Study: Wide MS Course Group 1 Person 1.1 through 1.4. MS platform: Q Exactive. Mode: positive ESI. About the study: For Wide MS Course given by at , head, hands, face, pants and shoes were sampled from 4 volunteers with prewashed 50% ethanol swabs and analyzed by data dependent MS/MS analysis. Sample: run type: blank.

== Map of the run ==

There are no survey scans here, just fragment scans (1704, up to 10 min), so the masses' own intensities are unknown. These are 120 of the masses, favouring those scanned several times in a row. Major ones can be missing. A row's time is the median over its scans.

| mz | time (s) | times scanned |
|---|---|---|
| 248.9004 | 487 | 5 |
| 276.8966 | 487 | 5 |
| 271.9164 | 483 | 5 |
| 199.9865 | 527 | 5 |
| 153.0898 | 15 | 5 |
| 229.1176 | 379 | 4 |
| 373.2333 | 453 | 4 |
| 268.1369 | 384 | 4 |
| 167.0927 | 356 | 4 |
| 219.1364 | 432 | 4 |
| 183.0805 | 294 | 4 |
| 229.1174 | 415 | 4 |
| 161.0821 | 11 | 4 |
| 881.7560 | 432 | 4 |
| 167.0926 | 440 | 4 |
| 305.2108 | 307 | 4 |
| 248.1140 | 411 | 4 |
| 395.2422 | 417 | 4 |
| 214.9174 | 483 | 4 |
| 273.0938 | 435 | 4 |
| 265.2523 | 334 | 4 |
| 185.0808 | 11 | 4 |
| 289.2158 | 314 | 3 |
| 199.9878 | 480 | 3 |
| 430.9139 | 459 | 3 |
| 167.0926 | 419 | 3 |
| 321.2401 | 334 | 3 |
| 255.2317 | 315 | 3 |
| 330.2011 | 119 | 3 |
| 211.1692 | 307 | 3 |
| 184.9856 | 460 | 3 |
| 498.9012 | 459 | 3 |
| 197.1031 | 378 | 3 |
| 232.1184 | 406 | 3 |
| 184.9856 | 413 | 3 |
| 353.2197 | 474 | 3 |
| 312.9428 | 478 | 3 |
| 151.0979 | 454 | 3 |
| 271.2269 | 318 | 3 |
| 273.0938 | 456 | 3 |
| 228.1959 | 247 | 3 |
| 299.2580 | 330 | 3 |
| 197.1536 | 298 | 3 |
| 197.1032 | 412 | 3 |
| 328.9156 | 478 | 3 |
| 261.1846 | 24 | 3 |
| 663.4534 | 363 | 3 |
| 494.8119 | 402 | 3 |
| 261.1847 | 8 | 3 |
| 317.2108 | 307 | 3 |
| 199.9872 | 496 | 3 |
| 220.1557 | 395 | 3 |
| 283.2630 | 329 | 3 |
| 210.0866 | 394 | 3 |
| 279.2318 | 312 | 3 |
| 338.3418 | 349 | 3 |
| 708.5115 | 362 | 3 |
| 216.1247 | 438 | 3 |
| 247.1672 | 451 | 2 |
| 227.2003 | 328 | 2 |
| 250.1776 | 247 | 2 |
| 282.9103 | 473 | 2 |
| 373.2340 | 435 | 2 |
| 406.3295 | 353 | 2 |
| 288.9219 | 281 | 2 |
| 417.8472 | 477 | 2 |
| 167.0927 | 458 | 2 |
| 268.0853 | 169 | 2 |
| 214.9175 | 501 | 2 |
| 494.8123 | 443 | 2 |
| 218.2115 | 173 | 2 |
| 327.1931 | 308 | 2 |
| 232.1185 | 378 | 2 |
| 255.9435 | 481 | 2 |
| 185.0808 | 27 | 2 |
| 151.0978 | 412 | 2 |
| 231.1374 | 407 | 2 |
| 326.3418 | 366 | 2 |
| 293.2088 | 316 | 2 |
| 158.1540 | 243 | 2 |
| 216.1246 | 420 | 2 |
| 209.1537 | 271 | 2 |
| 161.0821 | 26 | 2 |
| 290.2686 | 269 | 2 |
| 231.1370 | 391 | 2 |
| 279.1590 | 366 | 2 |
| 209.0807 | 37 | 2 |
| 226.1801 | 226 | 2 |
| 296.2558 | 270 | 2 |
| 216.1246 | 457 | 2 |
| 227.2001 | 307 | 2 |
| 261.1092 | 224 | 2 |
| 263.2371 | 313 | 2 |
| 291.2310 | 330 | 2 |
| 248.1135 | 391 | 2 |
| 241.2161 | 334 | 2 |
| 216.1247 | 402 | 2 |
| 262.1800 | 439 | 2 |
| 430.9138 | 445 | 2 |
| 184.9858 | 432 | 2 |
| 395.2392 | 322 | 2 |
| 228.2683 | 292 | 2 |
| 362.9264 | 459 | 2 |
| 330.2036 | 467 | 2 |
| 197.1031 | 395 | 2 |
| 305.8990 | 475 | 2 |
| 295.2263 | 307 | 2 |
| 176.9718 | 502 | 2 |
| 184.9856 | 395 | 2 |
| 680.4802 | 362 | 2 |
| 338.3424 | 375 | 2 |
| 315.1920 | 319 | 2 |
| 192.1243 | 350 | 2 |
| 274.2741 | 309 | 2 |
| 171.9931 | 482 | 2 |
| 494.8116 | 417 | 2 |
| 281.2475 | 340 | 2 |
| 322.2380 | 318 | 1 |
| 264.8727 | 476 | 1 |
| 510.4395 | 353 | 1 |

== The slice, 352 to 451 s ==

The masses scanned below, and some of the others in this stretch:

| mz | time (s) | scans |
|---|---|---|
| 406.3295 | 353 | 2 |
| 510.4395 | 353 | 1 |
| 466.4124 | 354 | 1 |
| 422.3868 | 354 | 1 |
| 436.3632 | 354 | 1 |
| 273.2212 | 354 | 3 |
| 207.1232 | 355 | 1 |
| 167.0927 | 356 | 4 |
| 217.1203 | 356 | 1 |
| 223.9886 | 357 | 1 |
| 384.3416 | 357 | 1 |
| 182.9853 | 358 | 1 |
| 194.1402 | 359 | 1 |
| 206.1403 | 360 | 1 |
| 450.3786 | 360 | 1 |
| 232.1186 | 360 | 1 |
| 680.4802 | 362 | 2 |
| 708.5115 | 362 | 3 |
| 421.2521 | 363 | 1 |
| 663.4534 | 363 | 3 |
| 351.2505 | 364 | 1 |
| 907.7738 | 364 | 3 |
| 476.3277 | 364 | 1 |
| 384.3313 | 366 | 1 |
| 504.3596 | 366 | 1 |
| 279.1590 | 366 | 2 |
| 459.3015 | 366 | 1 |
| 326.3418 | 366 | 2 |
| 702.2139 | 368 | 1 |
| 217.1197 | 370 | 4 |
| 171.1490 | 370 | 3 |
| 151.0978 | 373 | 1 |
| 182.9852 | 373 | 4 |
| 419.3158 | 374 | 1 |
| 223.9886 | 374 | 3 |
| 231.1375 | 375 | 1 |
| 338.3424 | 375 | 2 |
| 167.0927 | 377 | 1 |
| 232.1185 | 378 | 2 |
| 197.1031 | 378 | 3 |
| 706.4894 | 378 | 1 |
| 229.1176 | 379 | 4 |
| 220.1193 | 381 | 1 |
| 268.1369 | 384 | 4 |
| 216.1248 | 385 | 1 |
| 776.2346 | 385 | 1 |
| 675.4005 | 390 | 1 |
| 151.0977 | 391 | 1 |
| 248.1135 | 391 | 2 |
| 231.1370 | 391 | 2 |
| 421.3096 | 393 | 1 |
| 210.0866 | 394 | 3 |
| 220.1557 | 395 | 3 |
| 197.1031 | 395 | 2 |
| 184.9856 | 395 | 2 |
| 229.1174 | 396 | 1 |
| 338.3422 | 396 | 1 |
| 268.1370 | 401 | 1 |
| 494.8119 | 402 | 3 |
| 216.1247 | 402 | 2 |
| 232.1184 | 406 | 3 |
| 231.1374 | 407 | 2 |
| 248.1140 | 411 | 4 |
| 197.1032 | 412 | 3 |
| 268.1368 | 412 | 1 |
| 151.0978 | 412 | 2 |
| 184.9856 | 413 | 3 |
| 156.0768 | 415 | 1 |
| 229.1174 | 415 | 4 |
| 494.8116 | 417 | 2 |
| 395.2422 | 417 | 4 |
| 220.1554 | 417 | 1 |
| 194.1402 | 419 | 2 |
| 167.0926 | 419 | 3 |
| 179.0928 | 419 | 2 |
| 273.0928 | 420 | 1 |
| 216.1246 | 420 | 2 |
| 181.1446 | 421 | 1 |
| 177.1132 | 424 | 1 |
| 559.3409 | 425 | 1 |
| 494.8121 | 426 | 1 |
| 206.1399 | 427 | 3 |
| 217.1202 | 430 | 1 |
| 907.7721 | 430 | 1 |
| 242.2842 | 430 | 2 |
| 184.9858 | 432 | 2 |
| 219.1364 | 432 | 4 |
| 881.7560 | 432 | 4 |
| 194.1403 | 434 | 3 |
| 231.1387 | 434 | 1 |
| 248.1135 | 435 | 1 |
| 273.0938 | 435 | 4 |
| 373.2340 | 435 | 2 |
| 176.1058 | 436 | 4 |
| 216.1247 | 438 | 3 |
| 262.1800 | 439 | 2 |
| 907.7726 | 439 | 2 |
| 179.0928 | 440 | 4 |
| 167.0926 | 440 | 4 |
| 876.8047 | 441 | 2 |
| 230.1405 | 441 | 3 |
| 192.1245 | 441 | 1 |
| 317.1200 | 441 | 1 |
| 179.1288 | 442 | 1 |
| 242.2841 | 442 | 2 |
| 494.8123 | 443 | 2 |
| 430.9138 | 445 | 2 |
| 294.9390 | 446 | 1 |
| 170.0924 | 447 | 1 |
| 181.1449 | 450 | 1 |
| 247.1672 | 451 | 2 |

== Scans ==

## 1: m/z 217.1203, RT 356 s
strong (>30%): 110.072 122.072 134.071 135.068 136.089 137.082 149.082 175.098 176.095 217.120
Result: Tentative composition C10H13N6+. This scan alone may not settle the call. Estimated probability 0.66.
Peak formulas, by exact mass: 217.120 C10H13N6+ precursor | 175.098 C9H11N4+ (CH2N2 lost) | 149.082 C7H9N4+ (C3H4N2 lost) | 137.082 C6H9N4+ (C4H4N2 lost) | 135.068 C6H7N4+ (C4H6N2 lost) | 134.071 C7H8N3+ (C3H5N3 lost) | 122.072 C6H8N3+ (C4H5N3 lost) | 110.072 C5H8N3+

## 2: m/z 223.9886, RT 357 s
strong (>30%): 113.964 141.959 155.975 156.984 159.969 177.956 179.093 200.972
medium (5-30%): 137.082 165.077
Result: Likely inorganic or metal-containing ion. Estimated probability 0.80.

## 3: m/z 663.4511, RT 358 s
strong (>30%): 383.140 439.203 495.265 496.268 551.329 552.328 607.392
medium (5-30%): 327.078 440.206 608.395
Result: The ion is C42H64O4P+.

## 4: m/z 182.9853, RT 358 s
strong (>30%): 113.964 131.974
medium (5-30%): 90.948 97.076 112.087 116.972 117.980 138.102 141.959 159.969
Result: Likely inorganic or metal-containing ion. Estimated probability 0.80.

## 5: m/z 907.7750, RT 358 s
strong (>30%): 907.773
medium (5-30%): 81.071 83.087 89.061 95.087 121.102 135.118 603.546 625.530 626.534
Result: Tentative composition C57H104NaO6+. Another ion of the same compound would help confirm this.

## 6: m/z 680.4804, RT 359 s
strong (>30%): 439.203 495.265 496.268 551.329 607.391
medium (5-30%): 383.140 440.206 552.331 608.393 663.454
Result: The ion is C42H67NO4P+.

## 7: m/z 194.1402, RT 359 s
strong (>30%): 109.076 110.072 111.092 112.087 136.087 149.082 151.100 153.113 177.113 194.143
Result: Neutral losses: NH3 to 177.113, C2H7N to 149.082. Candidate ion formulas, none certain: C9H16N5+, score 0.86. If right, neutral C9H15N5, [M+H]+. If C9H16N5+: assigned ions: 153.113 C7H13N4+, 149.082 C7H9N4+, 136.087 C7H10N3+, 112.087 C5H10N3+, 111.092 C6H11N2+, 110.072 C5H8N3+, 109.076 C6H9N2+.

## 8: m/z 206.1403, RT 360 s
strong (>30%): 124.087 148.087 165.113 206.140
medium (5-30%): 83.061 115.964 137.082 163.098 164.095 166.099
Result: Tentative composition C10H16N5+. The call may need more than this one scan. Estimated probability 0.81.
Peak formulas, by exact mass: 206.140 C10H16N5+ precursor | 165.113 C8H13N4+ (C2H3N lost) | 163.098 C8H11N4+ (C2H5N lost) | 148.087 C8H10N3+ (C2H6N2 lost) | 137.082 C6H9N4+ (C4H7N lost) | 124.087 C6H10N3+ (C4H6N2 lost) | 83.061 C4H7N2+

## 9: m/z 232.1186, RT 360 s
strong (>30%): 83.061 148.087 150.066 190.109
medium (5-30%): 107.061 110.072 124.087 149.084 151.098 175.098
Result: Neutral losses: C2H2O to 190.109. Fragments with one fitting formula: 151.098 C7H11N4+, 150.066 C7H8N3O+, 148.087 C8H10N3+, 124.087 C6H10N3+, 110.072 C5H8N3+, 107.061 C6H7N2+, 83.061 C4H7N2+.

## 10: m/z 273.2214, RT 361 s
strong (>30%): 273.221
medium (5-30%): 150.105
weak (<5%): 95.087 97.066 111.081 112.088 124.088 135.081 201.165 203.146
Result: C19H29O+; most likely C19H28O as [M+H]+. No structure assigned. This scan alone may not settle the call. Estimated probability 0.85.
Peak formulas, by exact mass: 273.221 C19H29O+ precursor | 201.165 C15H21+ (C4H8O lost) | 150.105 C10H14O+• | 135.081 C9H11O+ | 111.081 C7H11O+ | 97.066 C6H9O+ | 95.087 C7H11+

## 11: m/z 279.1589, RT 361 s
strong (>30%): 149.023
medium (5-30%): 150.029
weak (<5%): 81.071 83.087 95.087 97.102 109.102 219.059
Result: Tentatively Dibutyl phthalate, CCCCOC(=O)c1ccccc1C(=O)OCCCC or a related isomer (C16H22O4, [M+H]+). Estimated probability 0.52. Class: Benzene and substituted derivatives.
Peak formulas, by exact mass: 149.023 C8H5O3+

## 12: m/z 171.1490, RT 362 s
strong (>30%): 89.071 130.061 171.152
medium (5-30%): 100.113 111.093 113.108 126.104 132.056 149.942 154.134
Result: Fragments with one fitting formula: 113.108 C6H13N2+, 100.113 C6H14N+, 89.071 C3H9N2O+.

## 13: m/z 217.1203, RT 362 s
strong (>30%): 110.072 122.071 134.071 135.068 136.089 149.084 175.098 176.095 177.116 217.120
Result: Tentative composition C10H13N6+. This scan alone may not settle the call. Some main peaks are unassigned, so the spectrum may be mixed.

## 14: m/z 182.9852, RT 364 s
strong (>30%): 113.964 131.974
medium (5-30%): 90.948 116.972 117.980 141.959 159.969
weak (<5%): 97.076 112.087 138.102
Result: Likely inorganic or metal-containing ion. Estimated probability 0.80.

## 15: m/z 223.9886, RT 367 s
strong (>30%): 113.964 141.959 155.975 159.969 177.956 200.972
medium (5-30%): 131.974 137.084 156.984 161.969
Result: Likely inorganic or metal-containing ion. Estimated probability 0.80.

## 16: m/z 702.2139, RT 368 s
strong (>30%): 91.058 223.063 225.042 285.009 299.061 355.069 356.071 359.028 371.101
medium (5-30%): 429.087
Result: Likely siloxane background ion. Estimated probability 0.95.

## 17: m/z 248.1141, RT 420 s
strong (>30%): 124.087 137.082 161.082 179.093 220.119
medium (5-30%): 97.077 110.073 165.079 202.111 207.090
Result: Tentative composition C11H14N5O2+. Estimated probability 0.61.
Peak formulas, by exact mass: 220.119 C10H14N5O+ (CO lost) | 179.093 C8H11N4O+ (C3H3NO lost) | 165.079 C9H11NO2+• | 161.082 C8H9N4+ (C3H5NO2 lost) | 137.082 C6H9N4+ | 124.087 C6H10N3+

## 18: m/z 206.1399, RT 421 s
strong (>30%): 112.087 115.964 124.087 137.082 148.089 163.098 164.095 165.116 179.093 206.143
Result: Fragments with one fitting formula: 124.087 C6H10N3+, 112.087 C5H10N3+.

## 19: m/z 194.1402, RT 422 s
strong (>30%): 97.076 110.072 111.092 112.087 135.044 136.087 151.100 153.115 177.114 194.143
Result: Neutral losses: NH3 to 177.114. Fragments with one fitting formula: 112.087 C5H10N3+, 111.092 C6H11N2+, 110.072 C5H8N3+, 97.076 C5H9N2+.

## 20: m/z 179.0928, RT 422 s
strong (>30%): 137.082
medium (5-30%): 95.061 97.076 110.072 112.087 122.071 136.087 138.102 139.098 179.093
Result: C8H11N4O+; most likely C8H10N4O as [M+H]+. No structure assigned. Estimated probability 0.83.
Peak formulas, by exact mass: 179.093 C8H11N4O+ precursor | 137.082 C6H9N4+ (C2H2O lost) | 136.087 C7H10N3+ (HNCO lost) | 122.071 C6H8N3+ (C2H3NO lost) | 112.087 C5H10N3+ (C3HNO lost) | 110.072 C5H8N3+ (C3H3NO lost) | 97.076 C5H9N2+ (C3H2N2O lost) | 95.061 C5H7N2+ (C3H4N2O lost)

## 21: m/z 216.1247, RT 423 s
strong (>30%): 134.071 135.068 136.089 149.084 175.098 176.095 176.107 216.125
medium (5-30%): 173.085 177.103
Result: The ion is C11H14N5+. This scan alone may not settle the call.

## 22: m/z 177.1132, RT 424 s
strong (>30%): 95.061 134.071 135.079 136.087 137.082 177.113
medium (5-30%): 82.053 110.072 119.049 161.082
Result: The ion is C9H13N4+. This scan alone may not settle the call. Estimated probability 0.97.
Peak formulas, by exact mass: 177.113 C9H13N4+ precursor | 161.082 C8H9N4+ (CH4 lost) | 137.082 C6H9N4+ (C3H4 lost) | 136.087 C7H10N3+ (C2H3N lost) | 135.079 C7H9N3+• | 134.071 C7H8N3+ (C2H5N lost) | 119.049 C6H5N3+• | 110.072 C5H8N3+ (C4H5N lost) | 95.061 C5H7N2+ (C4H6N2 lost)

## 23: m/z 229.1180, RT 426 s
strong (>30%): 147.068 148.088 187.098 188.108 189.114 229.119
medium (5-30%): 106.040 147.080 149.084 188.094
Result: Fragments with one fitting formula: 147.080 C10H11O+, 106.040 C5H4N3+.

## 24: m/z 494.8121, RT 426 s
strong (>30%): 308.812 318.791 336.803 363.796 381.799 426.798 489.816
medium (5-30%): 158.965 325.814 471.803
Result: Likely inorganic or metal-containing ion. Estimated probability 0.80.

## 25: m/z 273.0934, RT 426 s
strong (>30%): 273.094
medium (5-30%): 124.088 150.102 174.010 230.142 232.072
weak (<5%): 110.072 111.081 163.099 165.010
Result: Fragments with one fitting formula: 111.081 C7H11O+.

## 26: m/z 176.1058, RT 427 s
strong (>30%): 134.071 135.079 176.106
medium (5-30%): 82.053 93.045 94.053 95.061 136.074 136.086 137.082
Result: Fragments with one fitting formula: 134.071 C7H8N3+.

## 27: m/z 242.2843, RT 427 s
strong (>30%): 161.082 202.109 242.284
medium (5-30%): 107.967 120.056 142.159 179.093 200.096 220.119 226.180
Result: Tentative composition C16H36N+. Some main peaks are unassigned, so the spectrum may be mixed.

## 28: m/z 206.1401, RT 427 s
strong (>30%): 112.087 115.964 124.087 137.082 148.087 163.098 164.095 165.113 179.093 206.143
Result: Fragments with one fitting formula: 124.087 C6H10N3+, 112.087 C5H10N3+.

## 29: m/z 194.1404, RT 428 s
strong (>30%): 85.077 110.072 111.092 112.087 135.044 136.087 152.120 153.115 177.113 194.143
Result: Neutral losses: NH3 to 177.113. Fragments with one fitting formula: 112.087 C5H10N3+, 111.092 C6H11N2+, 110.072 C5H8N3+, 85.077 C4H9N2+.

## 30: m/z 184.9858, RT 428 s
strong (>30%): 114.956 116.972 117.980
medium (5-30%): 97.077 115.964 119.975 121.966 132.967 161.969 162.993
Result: Likely inorganic or metal-containing ion. Estimated probability 0.80.

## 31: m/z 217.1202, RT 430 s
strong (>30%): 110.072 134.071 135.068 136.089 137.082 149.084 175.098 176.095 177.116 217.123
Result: Fragments with one fitting formula: 137.082 C6H9N4+, 134.071 C7H8N3+, 110.072 C5H8N3+.

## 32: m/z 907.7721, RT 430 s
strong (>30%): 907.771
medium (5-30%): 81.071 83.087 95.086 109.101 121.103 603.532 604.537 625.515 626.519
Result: The ion is C57H104NaO6+. Another ion of the same compound would help confirm this.

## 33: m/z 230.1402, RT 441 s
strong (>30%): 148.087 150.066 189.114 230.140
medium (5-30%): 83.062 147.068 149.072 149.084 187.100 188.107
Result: Tentative composition C12H16N5+. Another ion of the same compound would help confirm this.

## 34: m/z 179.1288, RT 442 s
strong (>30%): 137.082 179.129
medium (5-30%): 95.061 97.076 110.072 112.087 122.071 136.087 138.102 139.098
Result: The ion is C9H15N4+. This scan alone may not settle the call. Estimated probability 0.95.
Peak formulas, by exact mass: 179.129 C9H15N4+ precursor | 139.098 C6H11N4+ (C3H4 lost) | 138.102 C7H12N3+ (C2H3N lost) | 137.082 C6H9N4+ (C3H6 lost) | 136.087 C7H10N3+ (C2H5N lost) | 122.071 C6H8N3+ (C3H7N lost) | 112.087 C5H10N3+ (C4H5N lost) | 110.072 C5H8N3+ (C4H7N lost) | 97.076 C5H9N2+ (C4H6N2 lost) | 95.061 C5H7N2+ (C4H8N2 lost)

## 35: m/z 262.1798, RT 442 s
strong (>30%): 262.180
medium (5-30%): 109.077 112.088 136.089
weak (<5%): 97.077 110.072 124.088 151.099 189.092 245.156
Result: Tentative composition C16H24NO2+. Estimated probability 0.81.
Peak formulas, by exact mass: 262.180 C16H24NO2+ precursor | 189.092 C12H13O2+ (C4H11N lost) | 151.099 C9H13NO+• | 136.089 C9H12O+•

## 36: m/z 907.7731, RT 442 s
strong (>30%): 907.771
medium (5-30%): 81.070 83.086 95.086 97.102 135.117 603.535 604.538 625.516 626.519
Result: Tentative composition C57H104NaO6+. Estimated probability 0.69. Class: Glycerolipids.
Peak formulas, by exact mass: 907.771 C57H104NaO6+ precursor | 135.117 C10H15+ | 97.102 C7H13+ | 95.086 C7H11+ | 83.086 C6H11+ | 81.070 C6H9+

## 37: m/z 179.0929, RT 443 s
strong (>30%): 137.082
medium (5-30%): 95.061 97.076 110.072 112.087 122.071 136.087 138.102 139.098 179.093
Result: C8H11N4O+; most likely C8H10N4O as [M+H]+. No structure assigned. Estimated probability 0.83.
Peak formulas, by exact mass: 179.093 C8H11N4O+ precursor | 137.082 C6H9N4+ (C2H2O lost) | 136.087 C7H10N3+ (HNCO lost) | 122.071 C6H8N3+ (C2H3NO lost) | 112.087 C5H10N3+ (C3HNO lost) | 110.072 C5H8N3+ (C3H3NO lost) | 97.076 C5H9N2+ (C3H2N2O lost) | 95.061 C5H7N2+ (C3H4N2O lost)

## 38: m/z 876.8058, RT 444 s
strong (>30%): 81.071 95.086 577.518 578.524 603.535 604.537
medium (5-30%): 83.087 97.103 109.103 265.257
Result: Fragments with one fitting formula: 95.086 C7H11+.

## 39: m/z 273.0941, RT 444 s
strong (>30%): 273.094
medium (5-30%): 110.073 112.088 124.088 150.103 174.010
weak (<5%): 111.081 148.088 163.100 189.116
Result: Fragments with one fitting formula: 150.103 C8H12N3+.

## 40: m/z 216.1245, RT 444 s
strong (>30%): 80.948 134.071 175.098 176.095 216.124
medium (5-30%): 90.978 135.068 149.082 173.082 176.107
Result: The ion is C11H14N5+. Another ion of the same compound would help confirm this.

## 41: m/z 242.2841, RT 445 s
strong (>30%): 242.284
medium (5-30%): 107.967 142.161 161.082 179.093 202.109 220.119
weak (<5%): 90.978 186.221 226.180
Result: Tentative composition C16H36N+.

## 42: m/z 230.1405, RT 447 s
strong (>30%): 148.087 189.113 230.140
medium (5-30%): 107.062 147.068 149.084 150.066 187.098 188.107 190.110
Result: Tentative composition C12H16N5+. Another ion of the same compound would help confirm this.

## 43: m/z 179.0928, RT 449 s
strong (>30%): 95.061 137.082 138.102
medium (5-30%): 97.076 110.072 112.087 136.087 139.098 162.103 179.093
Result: C8H11N4O+; most likely C8H10N4O as [M+H]+. No structure assigned. Estimated probability 0.82.
Peak formulas, by exact mass: 179.093 C8H11N4O+ precursor | 137.082 C6H9N4+ (C2H2O lost) | 136.087 C7H10N3+ (HNCO lost) | 112.087 C5H10N3+ (C3HNO lost) | 110.072 C5H8N3+ (C3H3NO lost) | 97.076 C5H9N2+ (C3H2N2O lost) | 95.061 C5H7N2+ (C3H4N2O lost)

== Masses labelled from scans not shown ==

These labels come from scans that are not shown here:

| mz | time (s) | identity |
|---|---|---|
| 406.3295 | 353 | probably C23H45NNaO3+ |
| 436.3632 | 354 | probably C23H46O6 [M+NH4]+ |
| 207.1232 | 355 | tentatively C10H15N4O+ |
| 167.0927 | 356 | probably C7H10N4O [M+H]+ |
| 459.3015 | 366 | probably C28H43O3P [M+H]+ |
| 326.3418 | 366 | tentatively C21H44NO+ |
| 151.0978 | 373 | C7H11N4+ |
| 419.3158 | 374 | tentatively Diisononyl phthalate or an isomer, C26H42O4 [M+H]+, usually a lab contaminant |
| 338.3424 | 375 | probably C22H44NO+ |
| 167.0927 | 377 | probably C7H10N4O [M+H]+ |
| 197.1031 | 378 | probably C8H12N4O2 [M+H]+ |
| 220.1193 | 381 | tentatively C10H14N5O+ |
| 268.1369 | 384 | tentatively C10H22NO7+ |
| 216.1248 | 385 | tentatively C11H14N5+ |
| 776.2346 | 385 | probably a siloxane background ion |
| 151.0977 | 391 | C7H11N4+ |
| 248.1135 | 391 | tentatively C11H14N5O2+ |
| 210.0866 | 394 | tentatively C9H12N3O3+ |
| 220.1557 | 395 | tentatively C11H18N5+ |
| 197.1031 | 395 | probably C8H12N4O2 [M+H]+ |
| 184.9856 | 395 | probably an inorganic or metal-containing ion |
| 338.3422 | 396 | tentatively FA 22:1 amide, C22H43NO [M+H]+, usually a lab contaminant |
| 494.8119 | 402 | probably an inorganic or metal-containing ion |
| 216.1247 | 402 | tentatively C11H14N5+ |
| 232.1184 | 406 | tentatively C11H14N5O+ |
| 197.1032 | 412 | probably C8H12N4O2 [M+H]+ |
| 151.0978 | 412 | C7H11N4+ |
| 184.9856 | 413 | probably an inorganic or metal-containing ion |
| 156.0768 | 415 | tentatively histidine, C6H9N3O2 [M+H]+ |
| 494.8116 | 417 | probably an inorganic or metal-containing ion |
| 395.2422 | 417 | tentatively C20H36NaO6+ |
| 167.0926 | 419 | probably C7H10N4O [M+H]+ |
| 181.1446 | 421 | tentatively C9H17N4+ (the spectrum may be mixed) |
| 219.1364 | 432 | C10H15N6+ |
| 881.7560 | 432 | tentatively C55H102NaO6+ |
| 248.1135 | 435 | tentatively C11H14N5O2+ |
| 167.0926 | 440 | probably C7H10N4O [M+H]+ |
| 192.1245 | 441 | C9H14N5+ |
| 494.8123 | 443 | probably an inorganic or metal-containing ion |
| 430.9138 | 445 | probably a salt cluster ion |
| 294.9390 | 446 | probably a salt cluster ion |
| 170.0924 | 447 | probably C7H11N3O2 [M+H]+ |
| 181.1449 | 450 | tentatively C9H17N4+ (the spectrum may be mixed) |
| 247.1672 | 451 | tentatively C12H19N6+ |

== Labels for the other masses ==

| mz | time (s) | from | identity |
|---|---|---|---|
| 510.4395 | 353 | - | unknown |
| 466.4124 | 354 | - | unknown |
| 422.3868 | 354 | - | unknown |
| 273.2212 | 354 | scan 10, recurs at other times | probably C19H28O [M+H]+ (perhaps background, or a peak's tail) |
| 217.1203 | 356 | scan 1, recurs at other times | tentatively C10H13N6+ (perhaps background, or a peak's tail) |
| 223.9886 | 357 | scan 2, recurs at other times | probably an inorganic or metal-containing ion (perhaps background, or a peak's tail) |
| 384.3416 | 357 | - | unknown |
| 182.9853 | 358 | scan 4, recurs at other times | probably an inorganic or metal-containing ion (perhaps background, or a peak's tail) |
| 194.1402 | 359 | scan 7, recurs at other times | unknown (perhaps background, or a peak's tail) |
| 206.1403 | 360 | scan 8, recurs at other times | tentatively C10H16N5+ (perhaps background, or a peak's tail) |
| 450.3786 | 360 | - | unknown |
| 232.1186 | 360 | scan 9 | unknown |
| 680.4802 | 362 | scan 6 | probably C42H67NO4P+ |
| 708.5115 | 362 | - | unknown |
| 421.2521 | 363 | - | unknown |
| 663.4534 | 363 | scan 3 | probably C42H64O4P+ |
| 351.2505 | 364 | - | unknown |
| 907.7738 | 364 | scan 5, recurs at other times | tentatively C57H104NaO6+ (perhaps background, or a peak's tail) |
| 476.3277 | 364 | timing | probably [M+NH4]+ of the molecule that gives 459.3015 (C28H43O3P) |
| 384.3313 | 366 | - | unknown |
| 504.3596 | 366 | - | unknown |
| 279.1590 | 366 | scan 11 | tentatively Dibutyl phthalate or an isomer, C16H22O4 [M+H]+, usually a lab contaminant |
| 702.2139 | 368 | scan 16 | probably a siloxane background ion |
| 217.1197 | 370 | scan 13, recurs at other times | tentatively C10H13N6+ (the spectrum may be mixed) (perhaps background, or a peak's tail) |
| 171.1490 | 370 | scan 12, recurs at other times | unknown (perhaps background, or a peak's tail) |
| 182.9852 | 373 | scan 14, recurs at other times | probably an inorganic or metal-containing ion (perhaps background, or a peak's tail) |
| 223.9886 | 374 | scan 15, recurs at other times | probably an inorganic or metal-containing ion (perhaps background, or a peak's tail) |
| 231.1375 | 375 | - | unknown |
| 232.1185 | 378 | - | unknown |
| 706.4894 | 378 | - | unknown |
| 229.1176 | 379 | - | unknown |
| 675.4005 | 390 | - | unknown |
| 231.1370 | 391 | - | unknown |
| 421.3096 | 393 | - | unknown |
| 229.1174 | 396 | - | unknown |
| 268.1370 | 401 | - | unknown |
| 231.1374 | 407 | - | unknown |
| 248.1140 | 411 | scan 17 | tentatively C11H14N5O2+ |
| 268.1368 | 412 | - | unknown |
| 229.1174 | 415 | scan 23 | unknown |
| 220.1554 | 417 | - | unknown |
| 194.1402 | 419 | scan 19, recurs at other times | unknown (perhaps background, or a peak's tail) |
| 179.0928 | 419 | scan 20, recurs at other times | probably C8H10N4O [M+H]+ (perhaps background, or a peak's tail) |
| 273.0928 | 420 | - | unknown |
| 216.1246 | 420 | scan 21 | probably C11H14N5+ |
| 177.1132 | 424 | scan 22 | probably C9H13N4+ |
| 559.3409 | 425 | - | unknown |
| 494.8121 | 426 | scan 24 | probably an inorganic or metal-containing ion |
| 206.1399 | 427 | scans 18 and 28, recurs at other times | unknown (perhaps background, or a peak's tail) |
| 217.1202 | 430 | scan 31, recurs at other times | unknown (perhaps background, or a peak's tail) |
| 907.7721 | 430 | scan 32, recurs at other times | probably C57H104NaO6+ (perhaps background, or a peak's tail) |
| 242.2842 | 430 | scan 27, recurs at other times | tentatively C16H36N+ (the spectrum may be mixed) (perhaps background, or a peak's tail) |
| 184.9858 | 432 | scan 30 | probably an inorganic or metal-containing ion |
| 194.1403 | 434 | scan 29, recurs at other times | unknown (perhaps background, or a peak's tail) |
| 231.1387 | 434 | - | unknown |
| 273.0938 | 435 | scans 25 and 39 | unknown |
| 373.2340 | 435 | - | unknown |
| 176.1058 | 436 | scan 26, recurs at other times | unknown (perhaps background, or a peak's tail) |
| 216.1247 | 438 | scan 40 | probably C11H14N5+ |
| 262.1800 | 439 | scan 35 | tentatively C16H24NO2+ |
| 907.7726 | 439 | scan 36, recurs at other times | tentatively C57H104NaO6+ (perhaps background, or a peak's tail) |
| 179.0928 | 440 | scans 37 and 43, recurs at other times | probably C8H10N4O [M+H]+ (perhaps background, or a peak's tail) |
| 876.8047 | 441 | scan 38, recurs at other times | unknown (perhaps background, or a peak's tail) |
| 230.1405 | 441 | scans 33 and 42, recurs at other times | tentatively C12H16N5+ (perhaps background, or a peak's tail) |
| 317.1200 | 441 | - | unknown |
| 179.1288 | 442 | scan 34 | probably C9H15N4+ |
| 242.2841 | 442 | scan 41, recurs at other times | tentatively C16H36N+ (perhaps background, or a peak's tail) |

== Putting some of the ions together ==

- At 366 s, 2 masses probably come from one molecule, C28H43O3P: 459.3015 [M+H]+ and 476.3277 [M+NH4]+.